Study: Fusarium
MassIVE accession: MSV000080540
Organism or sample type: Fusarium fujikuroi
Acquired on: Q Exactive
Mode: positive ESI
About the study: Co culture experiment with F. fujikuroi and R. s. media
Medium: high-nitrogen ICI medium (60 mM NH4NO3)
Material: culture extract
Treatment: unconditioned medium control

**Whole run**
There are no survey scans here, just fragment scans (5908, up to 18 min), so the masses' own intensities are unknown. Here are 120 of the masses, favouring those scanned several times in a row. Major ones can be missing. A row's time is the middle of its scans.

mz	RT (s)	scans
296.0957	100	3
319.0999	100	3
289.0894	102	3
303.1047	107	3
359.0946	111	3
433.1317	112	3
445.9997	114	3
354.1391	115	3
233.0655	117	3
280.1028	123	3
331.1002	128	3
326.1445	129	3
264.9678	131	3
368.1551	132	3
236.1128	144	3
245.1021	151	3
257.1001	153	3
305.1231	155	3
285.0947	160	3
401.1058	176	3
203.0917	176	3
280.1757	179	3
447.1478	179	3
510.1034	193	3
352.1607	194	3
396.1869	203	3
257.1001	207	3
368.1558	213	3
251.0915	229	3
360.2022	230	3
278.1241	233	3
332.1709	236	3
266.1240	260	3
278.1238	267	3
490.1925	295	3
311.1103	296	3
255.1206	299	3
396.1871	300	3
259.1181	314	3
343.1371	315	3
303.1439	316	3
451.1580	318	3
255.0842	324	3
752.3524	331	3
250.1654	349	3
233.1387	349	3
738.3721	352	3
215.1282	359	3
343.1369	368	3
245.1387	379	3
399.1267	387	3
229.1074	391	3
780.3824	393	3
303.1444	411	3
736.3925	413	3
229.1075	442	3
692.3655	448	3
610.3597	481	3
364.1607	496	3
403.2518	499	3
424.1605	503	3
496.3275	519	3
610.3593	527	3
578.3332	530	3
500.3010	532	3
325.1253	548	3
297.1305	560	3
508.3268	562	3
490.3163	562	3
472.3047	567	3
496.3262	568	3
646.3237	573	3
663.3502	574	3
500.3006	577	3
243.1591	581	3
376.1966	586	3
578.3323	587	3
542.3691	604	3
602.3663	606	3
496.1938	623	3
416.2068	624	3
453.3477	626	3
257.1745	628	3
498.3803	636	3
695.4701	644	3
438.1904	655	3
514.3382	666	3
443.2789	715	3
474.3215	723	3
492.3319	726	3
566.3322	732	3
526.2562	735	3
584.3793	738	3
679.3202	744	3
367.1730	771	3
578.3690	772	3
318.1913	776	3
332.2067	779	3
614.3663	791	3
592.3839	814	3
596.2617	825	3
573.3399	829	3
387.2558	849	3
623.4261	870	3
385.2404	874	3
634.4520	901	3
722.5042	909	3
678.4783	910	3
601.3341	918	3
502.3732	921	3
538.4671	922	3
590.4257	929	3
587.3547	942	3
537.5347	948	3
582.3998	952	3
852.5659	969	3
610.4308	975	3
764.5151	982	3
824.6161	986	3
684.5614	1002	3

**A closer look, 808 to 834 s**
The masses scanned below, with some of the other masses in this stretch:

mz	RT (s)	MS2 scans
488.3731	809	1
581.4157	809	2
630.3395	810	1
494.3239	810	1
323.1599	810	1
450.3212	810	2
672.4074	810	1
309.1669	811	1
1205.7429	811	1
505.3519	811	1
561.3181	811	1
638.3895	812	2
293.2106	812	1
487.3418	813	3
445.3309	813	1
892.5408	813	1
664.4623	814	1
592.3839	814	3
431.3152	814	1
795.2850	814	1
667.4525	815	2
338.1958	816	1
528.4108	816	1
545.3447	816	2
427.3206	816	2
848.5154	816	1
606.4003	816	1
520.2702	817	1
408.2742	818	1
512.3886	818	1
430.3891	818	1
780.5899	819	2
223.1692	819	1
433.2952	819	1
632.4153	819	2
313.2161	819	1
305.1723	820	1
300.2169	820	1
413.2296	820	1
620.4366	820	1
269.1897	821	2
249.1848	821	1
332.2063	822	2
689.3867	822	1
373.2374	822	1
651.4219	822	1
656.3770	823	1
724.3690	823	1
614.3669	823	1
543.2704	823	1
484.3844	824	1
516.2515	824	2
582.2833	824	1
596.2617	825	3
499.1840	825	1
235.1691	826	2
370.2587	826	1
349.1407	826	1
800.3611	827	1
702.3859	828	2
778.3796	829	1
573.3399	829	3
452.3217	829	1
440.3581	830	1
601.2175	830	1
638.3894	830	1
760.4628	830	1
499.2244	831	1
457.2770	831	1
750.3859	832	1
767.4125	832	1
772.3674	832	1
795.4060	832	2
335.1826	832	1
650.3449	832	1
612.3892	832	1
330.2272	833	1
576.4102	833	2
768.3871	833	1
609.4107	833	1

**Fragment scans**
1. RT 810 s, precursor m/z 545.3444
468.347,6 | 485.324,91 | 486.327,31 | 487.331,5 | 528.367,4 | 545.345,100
C30H50NaO7+; most likely C30H50O7 as [M+Na]+. No structure assigned. Confidence 0.95.
Peak assignments:
- 545.345: C30H50NaO7+ precursor
- 485.324: C28H46NaO5+ (C2H4O2 lost)

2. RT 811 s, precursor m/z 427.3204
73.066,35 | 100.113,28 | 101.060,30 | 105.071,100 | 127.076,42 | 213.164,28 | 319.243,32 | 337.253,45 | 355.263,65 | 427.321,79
Ion formula C28H43O3+; adduct and structure open. Confidence 0.99.
Peak assignments:
- 427.321: C28H43O3+ precursor
- 355.263: C24H35O2+ (C4H8O lost)
- 337.253: C24H33O+ (C4H10O2 lost)
- 213.164: C16H21+
- 127.076: C7H11O2+
- 105.071: C8H9+
- 101.060: C5H9O2+
- 73.066: C4H9O+

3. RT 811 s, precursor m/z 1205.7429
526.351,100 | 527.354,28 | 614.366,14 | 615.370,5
Ion formula probably C66H106N2NaO16+. This ion alone may not settle the call. Some main peaks are unassigned, so the spectrum may be mixed.

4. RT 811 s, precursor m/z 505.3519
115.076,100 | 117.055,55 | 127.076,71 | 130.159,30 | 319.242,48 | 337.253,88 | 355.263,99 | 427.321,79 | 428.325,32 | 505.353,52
Ion formula C30H49O6+; adduct and structure open. Confidence 0.98.
Peak assignments:
- 505.353: C30H49O6+ precursor
- 427.321: C28H43O3+ (C2H6O3 lost)
- 355.263: C24H35O2+ (C6H14O4 lost)
- 127.076: C7H11O2+
- 117.055: C5H9O3+
- 115.076: C6H11O2+

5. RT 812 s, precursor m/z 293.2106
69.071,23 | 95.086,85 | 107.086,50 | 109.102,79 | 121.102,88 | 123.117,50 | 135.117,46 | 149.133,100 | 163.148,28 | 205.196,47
Ion formula C18H29O3+; adduct and structure open. Confidence 1.00.
Peak assignments:
- 205.196: C15H25+ (C3H4O3 lost)
- 163.148: C12H19+ (C6H10O3 lost)
- 149.133: C11H17+ (C7H12O3 lost)
- 135.117: C10H15+ (C8H14O3 lost)
- 123.117: C9H15+ (C9H14O3 lost)
- 121.102: C9H13+ (C9H16O3 lost)
- 109.102: C8H13+ (C10H16O3 lost)
- 107.086: C8H11+ (C10H18O3 lost)
- 95.086: C7H11+ (C11H18O3 lost)
- 69.071: C5H9+

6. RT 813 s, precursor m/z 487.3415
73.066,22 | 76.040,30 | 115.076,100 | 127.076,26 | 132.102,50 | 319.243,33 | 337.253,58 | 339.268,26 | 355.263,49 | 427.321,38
Ion formula C30H47O5+; adduct and structure open. Confidence 0.99.
Peak assignments:
- 427.321: C28H43O3+ (C2H4O2 lost)
- 355.263: C24H35O2+ (C6H12O3 lost)
- 339.268: C24H35O+ (C6H12O4 lost)
- 337.253: C24H33O+ (C6H14O4 lost)
- 127.076: C7H11O2+
- 115.076: C6H11O2+
- 73.066: C4H9O+

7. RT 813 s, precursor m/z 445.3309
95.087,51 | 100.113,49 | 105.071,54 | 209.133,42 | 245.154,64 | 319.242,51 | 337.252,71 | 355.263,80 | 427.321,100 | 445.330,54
Ion formula probably C28H45O4+. Confidence 0.89.
Peak assignments:
- 445.330: C28H45O4+ precursor
- 427.321: C28H43O3+ (H2O lost)
- 355.263: C24H35O2+ (C4H10O2 lost)
- 245.154: C16H21O2+
- 209.133: C16H17+
- 105.071: C8H9+
- 95.087: C7H11+
Ranked candidates for C28H48O6 [M+H-2H2O]+:
- 0.07 CCC(O)COC(=O)CCC(C)C1CCC2C3C(O)CC4CC(O)CCC4(C)C3CC(O)C12C
- 0.07 CC(O)C(C)OC(=O)CCC(C)C1CCC2C3C(O)CC4CC(O)CCC4(C)C3CC(O)C12C
- 0.05 CCC(CO)OC(=O)CCC(C)C1CCC2C3C(O)CC4CC(O)CCC4(C)C3CC(O)C12C
- 0.81 none of these

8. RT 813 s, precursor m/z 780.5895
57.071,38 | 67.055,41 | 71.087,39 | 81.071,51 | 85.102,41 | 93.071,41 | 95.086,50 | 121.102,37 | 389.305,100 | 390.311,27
Ion formula C45H83NO7P+; adduct and structure open. Confidence 0.96.
Peak assignments:
- 389.305: C25H41O3+
- 121.102: C9H13+
- 95.086: C7H11+
- 93.071: C7H9+
- 85.102: C6H13+
- 81.071: C6H9+
- 71.087: C5H11+
- 67.055: C5H7+
- 57.071: C4H9+

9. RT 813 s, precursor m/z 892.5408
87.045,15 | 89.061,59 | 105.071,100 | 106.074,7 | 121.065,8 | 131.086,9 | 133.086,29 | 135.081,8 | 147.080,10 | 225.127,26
C48H78NO14+; most likely C48H74O14 as [M+NH4]+. No structure assigned. Confidence 0.95. Likely class: Benzene and substituted derivatives.
Peak assignments:
- 225.127: C16H17O+
- 147.080: C10H11O+
- 135.081: C9H11O+
- 131.086: C10H11+
- 121.065: C8H9O+
- 105.071: C8H9+
- 87.045: C4H7O2+

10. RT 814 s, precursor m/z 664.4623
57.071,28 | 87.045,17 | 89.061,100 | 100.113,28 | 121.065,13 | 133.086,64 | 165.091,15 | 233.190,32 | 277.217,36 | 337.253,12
Ion formula C34H66NO11+; adduct and structure open. Confidence 1.00.
Peak assignments:
- 337.253: C24H33O+
- 277.217: C18H29O2+
- 233.190: C16H25O+
- 165.091: C10H13O2+
- 133.086: C6H13O3+
- 121.065: C8H9O+
- 89.061: C4H9O2+
- 87.045: C4H7O2+
- 57.071: C4H9+

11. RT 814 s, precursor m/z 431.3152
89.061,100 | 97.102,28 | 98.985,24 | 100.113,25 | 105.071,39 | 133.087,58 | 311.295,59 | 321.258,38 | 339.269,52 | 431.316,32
Ion formula probably C27H43O4+. Confidence 0.79.
Peak assignments:
- 431.316: C27H43O4+ precursor
- 339.269: C24H35O+ (C3H8O3 lost)
- 321.258: C24H33+
- 311.295: C20H39O2+ (C7H4O2 lost)
- 105.071: C8H9+
- 97.102: C7H13+

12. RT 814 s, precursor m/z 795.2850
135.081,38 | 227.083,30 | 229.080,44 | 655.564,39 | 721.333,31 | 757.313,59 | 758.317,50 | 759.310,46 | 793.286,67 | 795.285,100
Neutral losses: HCl to 759.310.

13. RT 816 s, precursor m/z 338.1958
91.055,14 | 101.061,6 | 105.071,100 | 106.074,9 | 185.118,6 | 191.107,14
C18H28NO5+; most likely C18H24O5 as [M+NH4]+. No structure assigned. Confidence 0.96.
Peak assignments:
- 191.107: C12H15O2+ (C6H13NO3 lost)
- 185.118: C10H17O3+ (C8H11NO2 lost)
- 105.071: C8H9+
- 101.061: C5H9O2+
- 91.055: C7H7+

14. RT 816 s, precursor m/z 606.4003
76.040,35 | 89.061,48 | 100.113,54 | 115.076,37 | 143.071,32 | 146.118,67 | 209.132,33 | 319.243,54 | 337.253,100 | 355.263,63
Ion formula probably C34H56NO8+. Confidence 0.82.
Peak assignments:
- 355.263: C24H35O2+
- 337.253: C24H33O+
- 319.243: C24H31+
- 209.132: C16H17+
- 146.118: C7H16NO2+
- 115.076: C6H11O2+
- 100.113: C6H14N+
- 76.040: C2H6NO2+

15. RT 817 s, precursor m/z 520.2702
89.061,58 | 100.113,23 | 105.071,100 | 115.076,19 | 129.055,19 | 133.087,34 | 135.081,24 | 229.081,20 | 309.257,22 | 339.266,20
Fragments with one fitting formula: 133.087 C6H13O3+, 129.055 C6H9O3+, 105.071 C8H9+, 100.113 C6H14N+, 89.061 C4H9O2+. Commonly read as 133.087 (polyethylene glycol unit), 89.061 (polyethylene glycol unit), though other structures fit.

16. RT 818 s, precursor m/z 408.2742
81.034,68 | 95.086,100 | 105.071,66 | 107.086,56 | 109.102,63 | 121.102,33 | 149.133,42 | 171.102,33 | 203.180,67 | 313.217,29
Ion formula C23H38NO5+; adduct and structure open. Confidence 1.00.
Peak assignments:
- 313.217: C21H29O2+
- 203.180: C15H23+
- 171.102: C9H15O3+
- 149.133: C11H17+
- 121.102: C9H13+
- 109.102: C8H13+
- 107.086: C8H11+
- 105.071: C8H9+
- 95.086: C7H11+
- 81.034: C5H5O+

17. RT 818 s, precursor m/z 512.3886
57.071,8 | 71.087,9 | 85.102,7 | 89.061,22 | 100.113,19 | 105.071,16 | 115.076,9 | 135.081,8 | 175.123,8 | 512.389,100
Fragments with one fitting formula: 115.076 C6H11O2+, 105.071 C8H9+, 100.113 C6H14N+, 89.061 C4H9O2+, 85.102 C6H13+. Commonly read as 89.061 (polyethylene glycol unit), though other structures fit.

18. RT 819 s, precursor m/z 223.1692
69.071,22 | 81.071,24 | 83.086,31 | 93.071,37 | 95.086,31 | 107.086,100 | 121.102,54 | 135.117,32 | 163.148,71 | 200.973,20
Ion formula C14H23O2+; adduct and structure open. Confidence 1.00.
Peak assignments:
- 163.148: C12H19+ (C2H4O2 lost)
- 135.117: C10H15+ (C4H8O2 lost)
- 121.102: C9H13+ (C5H10O2 lost)
- 107.086: C8H11+ (C6H12O2 lost)
- 95.086: C7H11+ (C7H12O2 lost)
- 93.071: C7H9+ (C7H14O2 lost)
- 83.086: C6H11+ (C8H12O2 lost)
- 81.071: C6H9+ (C8H14O2 lost)
- 69.071: C5H9+ (C9H14O2 lost)
Ranked candidates for C14H22O2 [M+H]+:
- 0.07 COC(=O)C1CCCC2C1=CCCC2(C)C
- 0.06 COC(=O)C1CC2(C(C)C)C=CC1(C)CC2
- 0.04 COC(=O)C1CCC2C(=CCCC2(C)C)C1
- 0.83 none of these

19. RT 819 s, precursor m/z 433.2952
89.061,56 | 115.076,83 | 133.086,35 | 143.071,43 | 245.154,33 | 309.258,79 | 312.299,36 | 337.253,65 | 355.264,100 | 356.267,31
Ion formula probably C26H41O5+. This ion alone may not settle the call. Confidence 0.88.
Peak assignments:
- 355.264: C24H35O2+ (C2H6O3 lost)
- 337.253: C24H33O+
- 309.258: C23H33+ (C3H8O5 lost)
- 245.154: C16H21O2+ (C10H20O3 lost)
- 115.076: C6H11O2+

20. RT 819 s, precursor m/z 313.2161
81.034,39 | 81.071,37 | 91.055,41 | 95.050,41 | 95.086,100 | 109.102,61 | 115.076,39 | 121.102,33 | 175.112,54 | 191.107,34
Ion formula C21H29O2+; adduct and structure open. Confidence 0.92.
Peak assignments:
- 191.107: C12H15O2+ (C9H14 lost)
- 175.112: C12H15O+ (C9H14O lost)
- 121.102: C9H13+ (C12H16O2 lost)
- 115.076: C6H11O2+ (C15H18 lost)
- 109.102: C8H13+
- 95.086: C7H11+
- 95.050: C6H7O+
- 91.055: C7H7+
- 81.071: C6H9+
- 81.034: C5H5O+
Ranked candidates for C21H28O2 [M+H]+:
- 0.19 Avarone, CC1=CCCC2C1(C)CCC(C)C2(C)CC1=CC(=O)C=CC1=O
- 0.81 none of these

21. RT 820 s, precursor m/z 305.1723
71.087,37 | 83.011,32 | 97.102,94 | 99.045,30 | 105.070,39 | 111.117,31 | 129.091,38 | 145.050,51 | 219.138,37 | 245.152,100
C16H26NaO4+; most likely C16H26O4 as [M+Na]+. No structure assigned. This ion alone may not settle the call. Confidence 0.93.
Peak assignments:
- 245.152: C14H22NaO2+ (C2H4O2 lost)
- 219.138: C14H19O2+
- 145.050: C6H9O4+ (C10H17Na lost)
- 129.091: C7H13O2+ (C9H13NaO2 lost)
- 111.117: C8H15+ (C8H11NaO4 lost)
- 105.070: C8H9+
- 99.045: C5H7O2+
- 97.102: C7H13+
- 83.011: C2H4NaO2+
- 71.087: C5H11+

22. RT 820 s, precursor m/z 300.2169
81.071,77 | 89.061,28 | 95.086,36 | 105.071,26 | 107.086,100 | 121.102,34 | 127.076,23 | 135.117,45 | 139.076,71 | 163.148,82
Elutes with scan 21, and the two masses fit one molecule, C16H26O4, as [M+Na]+ there and [M+NH4]+ here. So this ion is probably C16H30NO4+.
Peak assignments:
- 163.148: C12H19+ (C4H11NO4 lost)
- 139.076: C8H11O2+ (C8H19NO2 lost)
- 135.117: C10H15+ (C6H15NO4 lost)
- 127.076: C7H11O2+ (C9H19NO2 lost)
- 121.102: C9H13+ (C7H17NO4 lost)
- 107.086: C8H11+ (C8H19NO4 lost)
- 105.071: C8H9+
- 95.086: C7H11+
- 81.071: C6H9+

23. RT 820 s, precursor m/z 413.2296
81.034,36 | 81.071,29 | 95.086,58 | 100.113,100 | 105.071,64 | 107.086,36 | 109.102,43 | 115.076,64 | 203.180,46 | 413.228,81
Fragments with one fitting formula: 109.102 C8H13+, 107.086 C8H11+, 105.071 C8H9+, 100.113 C6H14N+, 95.086 C7H11+, 81.071 C6H9+, 81.034 C5H5O+.

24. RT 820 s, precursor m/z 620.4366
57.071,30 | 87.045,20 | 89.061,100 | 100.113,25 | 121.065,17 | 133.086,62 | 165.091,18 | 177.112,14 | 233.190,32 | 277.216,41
Ion formula C32H62NO10+; adduct and structure open. Confidence 1.00.
Peak assignments:
- 277.216: C18H29O2+
- 233.190: C16H25O+
- 177.112: C8H17O4+
- 165.091: C10H13O2+
- 133.086: C6H13O3+
- 121.065: C8H9O+
- 89.061: C4H9O2+
- 87.045: C4H7O2+
- 57.071: C4H9+

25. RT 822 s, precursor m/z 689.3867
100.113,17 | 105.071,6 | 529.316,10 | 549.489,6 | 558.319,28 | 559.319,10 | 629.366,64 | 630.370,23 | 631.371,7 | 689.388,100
Ion formula C36H58NaO11+; adduct and structure open. Confidence 0.93.
Peak assignments:
- 689.388: C36H58NaO11+ precursor
- 629.366: C34H54NaO9+ (C2H4O2 lost)
- 558.319: C30H47NaO8+•
- 105.071: C8H9+

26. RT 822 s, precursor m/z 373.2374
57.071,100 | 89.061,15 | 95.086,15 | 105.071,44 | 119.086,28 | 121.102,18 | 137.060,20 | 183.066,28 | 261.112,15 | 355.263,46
Ion formula probably C23H33O4+. This ion alone may not settle the call. Confidence 0.61.
Peak assignments:
- 261.112: C15H17O4+ (C8H16 lost)
- 183.066: C9H11O4+ (C14H22 lost)
- 137.060: C8H9O2+
- 121.102: C9H13+
- 119.086: C9H11+
- 105.071: C8H9+
- 95.086: C7H11+
- 57.071: C4H9+

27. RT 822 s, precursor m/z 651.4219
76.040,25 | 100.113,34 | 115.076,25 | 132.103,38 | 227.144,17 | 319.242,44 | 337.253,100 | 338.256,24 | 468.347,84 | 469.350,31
Ion formula C35H59N2O9+; adduct and structure open. Confidence 0.99.
Peak assignments:
- 468.347: C30H46NO3+ (C5H13NO6 lost)
- 337.253: C24H33O+
- 319.242: C24H31+
- 227.144: C16H19O+
- 132.103: C6H14NO2+
- 115.076: C6H11O2+
- 100.113: C6H14N+
- 76.040: C2H6NO2+

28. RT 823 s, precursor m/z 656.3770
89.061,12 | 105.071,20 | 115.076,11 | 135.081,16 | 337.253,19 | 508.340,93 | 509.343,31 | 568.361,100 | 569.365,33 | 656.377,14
Ion formula C35H55NNaO9+; adduct and structure open. This ion alone may not settle the call. Confidence 0.97.
Peak assignments:
- 656.377: C35H55NNaO9+ precursor
- 568.361: C32H51NNaO6+ (C3H4O3 lost)
- 508.340: C30H47NNaO4+ (C5H8O5 lost)
- 135.081: C9H11O+
- 115.076: C6H11O2+
- 105.071: C8H9+

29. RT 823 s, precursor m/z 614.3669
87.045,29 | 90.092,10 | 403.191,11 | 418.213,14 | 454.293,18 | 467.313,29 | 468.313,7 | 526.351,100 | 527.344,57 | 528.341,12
Ion formula probably C30H57KNO9+. This ion alone may not settle the call. Confidence 0.84.
Peak assignments:
- 526.351: C27H53KNO6+ (C3H4O3 lost)
- 468.313: C24H47KNO5+ (C6H10O4 lost)
- 467.313: C25H48KO5+ (C5H9NO4 lost)
- 454.293: C23H45KNO5+ (C7H12O4 lost)
- 90.092: C4H12NO+
- 87.045: C4H7O2+

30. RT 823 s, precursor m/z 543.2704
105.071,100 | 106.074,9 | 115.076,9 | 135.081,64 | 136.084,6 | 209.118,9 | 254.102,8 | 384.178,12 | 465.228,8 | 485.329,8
Fragments with one fitting formula: 105.071 C8H9+. Formula candidates: C29H39N2O8+, score 0.15.

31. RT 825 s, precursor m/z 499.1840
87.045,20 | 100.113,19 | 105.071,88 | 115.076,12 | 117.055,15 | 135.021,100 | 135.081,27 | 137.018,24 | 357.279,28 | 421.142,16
Fragments with one fitting formula: 117.055 C5H9O3+, 105.071 C8H9+, 100.113 C6H14N+, 87.045 C4H7O2+.

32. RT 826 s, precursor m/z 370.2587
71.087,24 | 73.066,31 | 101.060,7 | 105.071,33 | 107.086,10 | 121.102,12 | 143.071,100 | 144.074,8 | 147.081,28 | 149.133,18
Ion formula C20H36NO5+; adduct and structure open. Confidence 0.99.
Peak assignments:
- 149.133: C11H17+
- 147.081: C10H11O+
- 121.102: C9H13+
- 107.086: C8H11+
- 105.071: C8H9+
- 101.060: C5H9O2+
- 73.066: C4H9O+
- 71.087: C5H11+

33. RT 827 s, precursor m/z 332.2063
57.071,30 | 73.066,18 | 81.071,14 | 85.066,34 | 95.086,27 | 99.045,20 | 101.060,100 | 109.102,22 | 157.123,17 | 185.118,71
C16H30NO6+; most likely C16H26O6 as [M+NH4]+. No structure assigned. Confidence 0.97.
Peak assignments:
- 185.118: C10H17O3+ (C6H13NO3 lost)
- 157.123: C9H17O2+ (C7H13NO4 lost)
- 109.102: C8H13+
- 101.060: C5H9O2+
- 99.045: C5H7O2+
- 95.086: C7H11+
- 85.066: C5H9O+
- 81.071: C6H9+
- 73.066: C4H9O+
- 57.071: C4H9+

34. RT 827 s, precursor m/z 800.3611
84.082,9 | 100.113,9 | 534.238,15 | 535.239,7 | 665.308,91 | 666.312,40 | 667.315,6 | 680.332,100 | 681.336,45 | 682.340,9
Fragments with one fitting formula: 100.113 C6H14N+, 84.082 C5H10N+.

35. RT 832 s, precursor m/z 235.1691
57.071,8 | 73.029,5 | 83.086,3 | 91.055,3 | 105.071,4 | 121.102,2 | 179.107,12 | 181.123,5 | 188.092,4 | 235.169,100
C15H23O2+; most likely C15H22O2 as [M+H]+. No structure assigned. Confidence 0.95.
Peak assignments:
- 235.169: C15H23O2+ precursor
- 181.123: C11H17O2+ (C4H6 lost)
- 179.107: C11H15O2+ (C4H8 lost)
- 121.102: C9H13+ (C6H10O2 lost)
- 105.071: C8H9+ (C7H14O2 lost)
- 91.055: C7H7+ (C8H16O2 lost)
- 83.086: C6H11+ (C9H12O2 lost)
- 73.029: C3H5O2+ (C12H18 lost)
- 57.071: C4H9+ (C11H14O2 lost)
Ranked candidates for C15H22O2 [M+H]+:
- 0.29 3,5-Ditert-butyl-4-hydroxybenzaldehyde, CC(C)(C)c1cc(C=O)cc(C(C)(C)C)c1O
- 0.71 none of these

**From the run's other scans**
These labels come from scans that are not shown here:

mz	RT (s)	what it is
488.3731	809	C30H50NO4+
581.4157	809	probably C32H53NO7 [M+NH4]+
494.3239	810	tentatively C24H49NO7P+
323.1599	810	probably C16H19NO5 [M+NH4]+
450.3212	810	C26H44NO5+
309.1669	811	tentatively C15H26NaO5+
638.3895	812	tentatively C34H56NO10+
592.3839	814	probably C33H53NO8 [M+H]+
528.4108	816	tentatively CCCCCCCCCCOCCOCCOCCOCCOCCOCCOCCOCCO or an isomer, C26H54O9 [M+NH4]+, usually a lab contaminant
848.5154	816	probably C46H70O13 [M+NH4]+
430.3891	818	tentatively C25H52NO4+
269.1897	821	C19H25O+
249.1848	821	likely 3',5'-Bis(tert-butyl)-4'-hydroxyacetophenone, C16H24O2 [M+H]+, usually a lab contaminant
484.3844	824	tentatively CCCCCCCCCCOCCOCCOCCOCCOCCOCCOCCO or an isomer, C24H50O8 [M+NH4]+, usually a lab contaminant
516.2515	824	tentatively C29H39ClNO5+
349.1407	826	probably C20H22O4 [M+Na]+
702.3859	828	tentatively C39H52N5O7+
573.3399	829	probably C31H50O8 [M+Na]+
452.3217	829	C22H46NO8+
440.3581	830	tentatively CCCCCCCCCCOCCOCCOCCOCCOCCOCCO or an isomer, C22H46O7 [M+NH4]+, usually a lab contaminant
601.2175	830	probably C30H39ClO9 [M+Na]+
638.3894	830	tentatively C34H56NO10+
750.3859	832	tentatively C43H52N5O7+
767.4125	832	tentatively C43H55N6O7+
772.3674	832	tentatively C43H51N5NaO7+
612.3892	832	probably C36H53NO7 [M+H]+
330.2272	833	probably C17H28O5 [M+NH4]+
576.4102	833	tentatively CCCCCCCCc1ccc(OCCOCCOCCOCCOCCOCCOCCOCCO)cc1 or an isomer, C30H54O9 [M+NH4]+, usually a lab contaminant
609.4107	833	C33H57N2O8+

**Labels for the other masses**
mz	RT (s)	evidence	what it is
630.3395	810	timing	probably [M+K]+ of the molecule that gives 592.3839 (C33H53NO8)
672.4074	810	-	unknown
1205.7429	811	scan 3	tentatively C66H106N2NaO16+ (the spectrum may be mixed)
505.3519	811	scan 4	C30H49O6+
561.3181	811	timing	probably [M+K]+ of the molecule that gives 545.3447 (C30H50O7)
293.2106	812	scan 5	C18H29O3+
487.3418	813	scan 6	C30H47O5+
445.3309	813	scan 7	tentatively C28H45O4+
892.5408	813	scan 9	probably C48H74O14 [M+NH4]+
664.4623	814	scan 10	C34H66NO11+
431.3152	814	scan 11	tentatively C27H43O4+
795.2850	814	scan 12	unknown
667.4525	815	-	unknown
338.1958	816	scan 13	probably C18H24O5 [M+NH4]+
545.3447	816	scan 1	probably C30H50O7 [M+Na]+
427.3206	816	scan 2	C28H43O3+
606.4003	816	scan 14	tentatively C34H56NO8+
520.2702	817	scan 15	unknown
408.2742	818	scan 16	C23H38NO5+
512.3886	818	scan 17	unknown
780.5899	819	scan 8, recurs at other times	C45H83NO7P+ (perhaps background, or a peak's tail)
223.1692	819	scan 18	C14H23O2+
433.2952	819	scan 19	tentatively C26H41O5+
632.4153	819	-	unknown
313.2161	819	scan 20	C21H29O2+
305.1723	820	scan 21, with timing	probably [M+Na]+ of the molecule that gives 300.2169 (C16H26O4)
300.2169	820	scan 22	probably C16H26O4 [M+NH4]+
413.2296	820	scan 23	unknown
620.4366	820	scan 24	C32H62NO10+
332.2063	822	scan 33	probably C16H26O6 [M+NH4]+
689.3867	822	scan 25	C36H58NaO11+
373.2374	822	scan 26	tentatively C23H33O4+
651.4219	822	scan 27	C35H59N2O9+
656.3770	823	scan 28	probably C35H55NNaO9+
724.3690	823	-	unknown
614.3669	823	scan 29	tentatively C30H57KNO9+
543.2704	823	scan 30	unknown
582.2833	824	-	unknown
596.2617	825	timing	probably [M+NH4]+ of the molecule that gives 601.2175 (C30H39ClO9)
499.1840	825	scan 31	unknown
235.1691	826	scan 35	probably C15H22O2 [M+H]+
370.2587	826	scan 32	C20H36NO5+
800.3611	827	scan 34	unknown
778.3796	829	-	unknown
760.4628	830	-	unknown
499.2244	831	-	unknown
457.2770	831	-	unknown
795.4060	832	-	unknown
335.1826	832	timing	probably [M+Na]+ of the molecule that gives 330.2272 (C17H28O5)
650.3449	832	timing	probably [M+K]+ of the molecule that gives 612.3892 (C36H53NO7)
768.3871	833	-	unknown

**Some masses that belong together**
- At 814 s, 2 masses probably come from one molecule, C33H53NO8: 592.3839 [M+H]+ and 630.3395 [M+K]+.
- At 816 s, 2 masses probably come from one molecule, C30H50O7: 545.3447 [M+Na]+ and 561.3181 [M+K]+.
- At 820 s, 2 masses probably come from one molecule, C16H26O4: 300.2169 [M+NH4]+ and 305.1723 [M+Na]+.
- At 830 s, 2 masses probably come from one molecule, C30H39ClO9: 601.2175 [M+Na]+ and 596.2617 [M+NH4]+.
- At 832 s, 2 masses probably come from one molecule, C36H53NO7: 612.3892 [M+H]+ and 650.3449 [M+K]+.
- At 833 s, 2 masses probably come from one molecule, C17H28O5: 330.2272 [M+NH4]+ and 335.1826 [M+Na]+.